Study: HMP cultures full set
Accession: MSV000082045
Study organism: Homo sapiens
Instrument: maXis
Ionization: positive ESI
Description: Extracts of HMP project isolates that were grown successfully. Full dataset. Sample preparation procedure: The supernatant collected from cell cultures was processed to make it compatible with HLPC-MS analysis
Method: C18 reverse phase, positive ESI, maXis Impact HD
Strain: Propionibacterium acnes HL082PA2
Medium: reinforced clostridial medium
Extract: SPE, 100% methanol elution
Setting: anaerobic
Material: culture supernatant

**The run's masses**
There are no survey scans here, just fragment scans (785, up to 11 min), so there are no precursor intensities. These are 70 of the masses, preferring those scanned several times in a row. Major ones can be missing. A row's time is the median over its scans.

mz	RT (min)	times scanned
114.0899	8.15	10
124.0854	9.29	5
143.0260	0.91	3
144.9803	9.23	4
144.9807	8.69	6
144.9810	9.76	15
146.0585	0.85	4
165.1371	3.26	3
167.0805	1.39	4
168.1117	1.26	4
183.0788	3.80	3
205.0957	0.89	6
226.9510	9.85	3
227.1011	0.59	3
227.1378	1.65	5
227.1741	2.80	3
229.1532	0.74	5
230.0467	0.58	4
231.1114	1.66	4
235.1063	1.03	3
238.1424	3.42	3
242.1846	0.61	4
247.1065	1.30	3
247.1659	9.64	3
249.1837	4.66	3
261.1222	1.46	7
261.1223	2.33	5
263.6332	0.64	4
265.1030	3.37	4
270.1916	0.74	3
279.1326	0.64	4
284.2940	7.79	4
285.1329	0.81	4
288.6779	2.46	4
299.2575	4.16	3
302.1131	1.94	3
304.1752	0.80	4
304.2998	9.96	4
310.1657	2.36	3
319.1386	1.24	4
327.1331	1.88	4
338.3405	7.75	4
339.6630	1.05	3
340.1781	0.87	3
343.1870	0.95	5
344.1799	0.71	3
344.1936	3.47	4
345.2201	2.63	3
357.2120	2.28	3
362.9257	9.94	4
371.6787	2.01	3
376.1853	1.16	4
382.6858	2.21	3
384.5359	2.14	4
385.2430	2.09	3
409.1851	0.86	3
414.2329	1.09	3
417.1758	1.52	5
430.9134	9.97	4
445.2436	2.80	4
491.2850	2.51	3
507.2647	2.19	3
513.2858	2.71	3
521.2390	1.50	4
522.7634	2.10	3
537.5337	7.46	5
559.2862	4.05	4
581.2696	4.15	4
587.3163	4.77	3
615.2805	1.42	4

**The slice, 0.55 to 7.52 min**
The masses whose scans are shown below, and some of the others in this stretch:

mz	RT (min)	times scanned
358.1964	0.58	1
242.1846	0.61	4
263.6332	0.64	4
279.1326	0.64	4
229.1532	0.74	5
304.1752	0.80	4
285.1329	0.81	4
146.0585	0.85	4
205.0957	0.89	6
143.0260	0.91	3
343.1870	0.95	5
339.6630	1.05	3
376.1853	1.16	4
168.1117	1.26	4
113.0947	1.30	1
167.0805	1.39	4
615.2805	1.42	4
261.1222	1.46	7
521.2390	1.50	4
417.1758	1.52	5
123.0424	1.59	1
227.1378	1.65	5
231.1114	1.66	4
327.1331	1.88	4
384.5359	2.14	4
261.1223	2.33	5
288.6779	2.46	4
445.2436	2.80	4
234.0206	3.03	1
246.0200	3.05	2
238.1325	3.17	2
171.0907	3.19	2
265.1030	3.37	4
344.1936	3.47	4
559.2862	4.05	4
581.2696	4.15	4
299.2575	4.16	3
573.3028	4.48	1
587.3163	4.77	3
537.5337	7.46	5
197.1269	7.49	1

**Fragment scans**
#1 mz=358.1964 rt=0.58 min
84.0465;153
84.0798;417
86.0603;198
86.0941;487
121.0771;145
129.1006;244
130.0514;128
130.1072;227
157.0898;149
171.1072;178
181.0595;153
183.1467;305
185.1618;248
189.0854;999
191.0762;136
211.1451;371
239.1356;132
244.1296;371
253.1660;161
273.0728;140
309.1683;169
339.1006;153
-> Ion formula probably C16H28N3O6+. A better scan would help confirm this.
Candidates for C16H27N3O6 [M+H]+, with the chance of each:
Pro-Ile-Glu, CCC(C)C(NC(=O)C1CCCN1)C(=O)NC(CCC(=O)O)C(=O)O 0.16
something else 0.84
Fragment ions:
m/z 309.1683 C15H23N3O4+•
m/z 253.1660 C14H23NO3+•
m/z 211.1451 C11H19N2O2+ (C5H9NO4 lost)
m/z 189.0854 C7H13N2O4+ (C9H15NO2 lost)
m/z 181.0595 C8H9N2O3+ (C8H19NO3 lost)
m/z 130.0514 C8H6N2+•
m/z 86.0603 C4H8NO+
m/z 84.0798 C5H10N+

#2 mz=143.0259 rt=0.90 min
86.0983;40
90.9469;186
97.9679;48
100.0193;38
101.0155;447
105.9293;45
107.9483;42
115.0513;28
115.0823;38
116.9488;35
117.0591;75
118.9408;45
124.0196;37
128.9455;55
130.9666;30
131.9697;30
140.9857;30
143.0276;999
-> Neutral losses: C2H2O to 101.0155, C2H7N to 97.9679. No confident formula. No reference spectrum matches.

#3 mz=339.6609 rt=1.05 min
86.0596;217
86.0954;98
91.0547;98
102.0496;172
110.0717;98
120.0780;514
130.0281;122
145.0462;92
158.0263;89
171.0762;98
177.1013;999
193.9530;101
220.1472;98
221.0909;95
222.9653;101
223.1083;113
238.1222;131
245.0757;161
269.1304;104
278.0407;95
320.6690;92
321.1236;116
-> By mass alone: 91.0547 C7H7+, 86.0954 C5H12N+, 86.0596 C4H8NO+. No confident formula. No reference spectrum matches.

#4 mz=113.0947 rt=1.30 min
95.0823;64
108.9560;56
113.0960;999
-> Likely formula C7H12O ([M+H]+, ion C7H13O+).

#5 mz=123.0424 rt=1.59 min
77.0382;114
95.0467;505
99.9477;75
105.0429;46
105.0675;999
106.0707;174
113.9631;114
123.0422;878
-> Likely formula C7H6O2 ([M+H]+, ion C7H7O2+).

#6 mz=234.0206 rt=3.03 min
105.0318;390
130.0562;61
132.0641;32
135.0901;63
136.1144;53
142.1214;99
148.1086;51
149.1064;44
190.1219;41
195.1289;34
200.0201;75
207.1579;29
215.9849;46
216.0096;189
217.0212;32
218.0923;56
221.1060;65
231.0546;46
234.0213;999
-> The ion is C11H8NO3S+. A better scan would help confirm this.

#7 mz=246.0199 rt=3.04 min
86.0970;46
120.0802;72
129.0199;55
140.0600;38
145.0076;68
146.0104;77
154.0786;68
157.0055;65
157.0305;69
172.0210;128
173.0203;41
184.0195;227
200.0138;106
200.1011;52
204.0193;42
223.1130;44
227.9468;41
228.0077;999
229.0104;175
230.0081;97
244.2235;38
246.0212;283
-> Ion formula probably C10H9NNaO3S+. Another ion of the same compound would help confirm this.
Fragment ions:
m/z 246.0212 C10H9NNaO3S+ (precursor)
m/z 228.0077 C10H7NNaO2S+ (H2O lost)
m/z 200.0138 C9H7NNaOS+ (CH2O2 lost)
m/z 184.0195 C9H7NNaS+ (CH2O3 lost)
m/z 173.0203 C8H6NaO3+ (C2H3NS lost)
m/z 172.0210 C10H6NS+
m/z 145.0076 C7H6NaS+ (C3H3NO3 lost)

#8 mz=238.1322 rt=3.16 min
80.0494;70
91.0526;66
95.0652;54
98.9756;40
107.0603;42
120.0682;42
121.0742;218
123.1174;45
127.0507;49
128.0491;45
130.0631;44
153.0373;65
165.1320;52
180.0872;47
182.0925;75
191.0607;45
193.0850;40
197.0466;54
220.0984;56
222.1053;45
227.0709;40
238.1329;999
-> Ion formula probably C15H16N3+. The call may need more than this one scan.

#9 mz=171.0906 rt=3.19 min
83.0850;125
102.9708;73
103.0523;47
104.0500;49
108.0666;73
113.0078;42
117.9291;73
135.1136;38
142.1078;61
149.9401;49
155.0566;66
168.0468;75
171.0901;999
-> Ion formula probably C11H11N2+. May be an in-source fragment.

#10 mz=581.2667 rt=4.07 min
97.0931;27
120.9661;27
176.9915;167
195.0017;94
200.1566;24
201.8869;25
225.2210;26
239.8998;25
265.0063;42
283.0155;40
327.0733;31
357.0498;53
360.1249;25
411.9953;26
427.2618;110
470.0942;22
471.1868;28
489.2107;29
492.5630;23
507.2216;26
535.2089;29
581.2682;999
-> A weak lead: LPI 15:0, C24H47O12P, [M+Na]+. A better scan would help confirm this.
Fragment ions:
m/z 581.2682 C24H47NaO12P+ (precursor)
m/z 489.2107 C19H38O12P+ (C5H9Na lost)
m/z 427.2618 C23H40O5P+
m/z 265.0063 C6H11NaO8P+
m/z 225.2210 C15H29O+
m/z 200.1566 C15H20+•
m/z 195.0017 C3H9NaO6P+
m/z 176.9915 C3H7NaO5P+

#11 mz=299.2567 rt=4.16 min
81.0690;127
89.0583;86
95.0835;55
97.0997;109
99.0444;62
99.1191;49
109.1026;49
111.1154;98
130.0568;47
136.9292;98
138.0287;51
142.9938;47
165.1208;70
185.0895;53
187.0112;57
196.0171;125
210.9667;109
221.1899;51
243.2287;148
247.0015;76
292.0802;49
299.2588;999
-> Ion formula probably C18H35O3+. May be an in-source fragment.

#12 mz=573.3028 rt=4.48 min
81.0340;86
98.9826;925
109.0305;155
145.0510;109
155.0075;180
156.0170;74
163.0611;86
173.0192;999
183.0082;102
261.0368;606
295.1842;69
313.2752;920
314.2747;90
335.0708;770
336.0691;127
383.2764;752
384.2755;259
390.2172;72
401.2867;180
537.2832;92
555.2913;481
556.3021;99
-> A weak lead: LPI 16:0, C25H49O12P, [M+H]+.
Fragment ions:
m/z 555.2913 C25H48O11P+ (H2O lost)
m/z 537.2832 C25H46O10P+ (2 H2O lost)
m/z 401.2867 C22H41O6+ (C3H9O6P lost)
m/z 383.2764 C22H39O5+
m/z 335.0708 C9H20O11P+
m/z 313.2752 C19H37O3+
m/z 173.0192 C3H10O6P+
m/z 81.0340 C5H5O+

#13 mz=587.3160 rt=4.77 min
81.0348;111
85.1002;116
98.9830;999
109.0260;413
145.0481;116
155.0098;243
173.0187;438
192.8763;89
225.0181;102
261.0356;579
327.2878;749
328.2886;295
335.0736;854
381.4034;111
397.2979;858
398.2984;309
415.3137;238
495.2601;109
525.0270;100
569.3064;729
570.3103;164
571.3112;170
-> Probably LPI 17:0, C26H51O12P, as [M+H]+.
Fragment ions:
m/z 569.3064 C26H50O11P+ (H2O lost)
m/z 335.0736 C9H20O11P+
m/z 327.2878 C20H39O3+
m/z 261.0356 C6H14O9P+
m/z 155.0098 C3H8O5P+
m/z 145.0481 C6H9O4+
m/z 98.9830 H4O4P+
m/z 85.1002 C6H13+

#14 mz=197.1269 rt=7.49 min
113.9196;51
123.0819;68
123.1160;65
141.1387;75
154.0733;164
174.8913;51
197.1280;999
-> Likely formula C10H16N2O2 ([M+H]+, ion C10H17N2O2+). A better scan would help confirm this.
Fragment ions:
m/z 197.1280 C10H17N2O2+ (precursor)
m/z 154.0733 C7H10N2O2+•
m/z 141.1387 C8H17N2+ (C2O2 lost)
m/z 123.1160 C9H15+ (CH2N2O2 lost)

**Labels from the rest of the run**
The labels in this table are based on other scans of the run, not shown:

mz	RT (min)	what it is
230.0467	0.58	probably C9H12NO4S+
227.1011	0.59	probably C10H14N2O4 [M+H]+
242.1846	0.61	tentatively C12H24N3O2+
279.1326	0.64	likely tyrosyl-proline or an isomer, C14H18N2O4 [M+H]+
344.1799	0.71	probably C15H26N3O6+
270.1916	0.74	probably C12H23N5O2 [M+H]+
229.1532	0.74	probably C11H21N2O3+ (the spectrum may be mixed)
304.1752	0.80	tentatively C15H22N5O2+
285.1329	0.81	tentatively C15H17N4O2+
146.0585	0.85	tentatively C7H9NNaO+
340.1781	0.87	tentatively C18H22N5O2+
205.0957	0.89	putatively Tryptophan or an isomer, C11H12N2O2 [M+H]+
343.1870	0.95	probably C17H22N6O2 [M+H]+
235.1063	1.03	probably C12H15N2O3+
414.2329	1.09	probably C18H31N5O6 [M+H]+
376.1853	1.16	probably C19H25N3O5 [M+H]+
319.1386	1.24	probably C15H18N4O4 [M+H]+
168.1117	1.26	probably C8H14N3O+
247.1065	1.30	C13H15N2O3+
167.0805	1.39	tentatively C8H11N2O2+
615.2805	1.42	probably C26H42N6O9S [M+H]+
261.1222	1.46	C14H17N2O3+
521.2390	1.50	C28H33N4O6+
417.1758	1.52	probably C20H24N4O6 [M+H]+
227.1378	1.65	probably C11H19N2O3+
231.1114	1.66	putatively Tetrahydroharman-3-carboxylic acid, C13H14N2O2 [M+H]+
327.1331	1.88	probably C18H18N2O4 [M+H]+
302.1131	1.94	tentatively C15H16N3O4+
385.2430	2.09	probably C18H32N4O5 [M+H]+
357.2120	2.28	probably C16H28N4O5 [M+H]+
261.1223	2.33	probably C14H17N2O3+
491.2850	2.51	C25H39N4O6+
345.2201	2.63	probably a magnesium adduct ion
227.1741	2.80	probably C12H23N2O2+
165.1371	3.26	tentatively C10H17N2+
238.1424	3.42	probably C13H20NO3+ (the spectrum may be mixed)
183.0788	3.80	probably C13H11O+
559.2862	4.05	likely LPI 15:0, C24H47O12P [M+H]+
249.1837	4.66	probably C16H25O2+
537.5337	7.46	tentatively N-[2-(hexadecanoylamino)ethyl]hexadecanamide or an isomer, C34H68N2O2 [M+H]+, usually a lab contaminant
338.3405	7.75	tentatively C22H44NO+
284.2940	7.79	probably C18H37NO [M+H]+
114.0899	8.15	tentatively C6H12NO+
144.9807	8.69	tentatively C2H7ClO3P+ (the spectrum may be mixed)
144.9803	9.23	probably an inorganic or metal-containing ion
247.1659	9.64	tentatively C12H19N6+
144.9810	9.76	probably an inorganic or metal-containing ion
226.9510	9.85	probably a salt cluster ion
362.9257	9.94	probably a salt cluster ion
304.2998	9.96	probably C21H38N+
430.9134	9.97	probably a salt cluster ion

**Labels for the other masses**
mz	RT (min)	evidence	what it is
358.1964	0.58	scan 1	tentatively C16H28N3O6+
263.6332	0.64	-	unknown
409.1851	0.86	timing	probably [2M+H]+ of the molecule that gives 205.0957 (putatively Tryptophan or an isomer)
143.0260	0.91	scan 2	unknown
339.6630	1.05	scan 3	unknown
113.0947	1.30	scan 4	probably C7H12O [M+H]+
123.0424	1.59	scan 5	probably C7H6O2 [M+H]+
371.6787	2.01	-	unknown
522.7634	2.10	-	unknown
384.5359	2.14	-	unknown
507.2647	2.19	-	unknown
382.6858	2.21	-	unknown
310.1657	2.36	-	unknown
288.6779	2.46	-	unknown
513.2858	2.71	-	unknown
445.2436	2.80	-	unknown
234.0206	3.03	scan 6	probably C11H8NO3S+
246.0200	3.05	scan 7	tentatively C10H9NNaO3S+
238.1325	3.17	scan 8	tentatively C15H16N3+
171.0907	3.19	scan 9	tentatively C11H11N2+
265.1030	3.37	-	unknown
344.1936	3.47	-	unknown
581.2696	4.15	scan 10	tentatively LPI 15:0, C24H47O12P [M+Na]+
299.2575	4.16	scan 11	tentatively C18H35O3+
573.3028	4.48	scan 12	tentatively LPI 16:0, C25H49O12P [M+H]+
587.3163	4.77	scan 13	likely LPI 17:0, C26H51O12P [M+H]+
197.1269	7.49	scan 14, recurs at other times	probably C10H16N2O2 [M+H]+ (perhaps background, or a peak's tail)
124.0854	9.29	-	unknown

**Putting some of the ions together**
- At 0.89 min, 2 masses probably come from one molecule, putatively Tryptophan or an isomer (C11H12N2O2): 205.0957 [M+H]+ and 409.1851 [2M+H]+.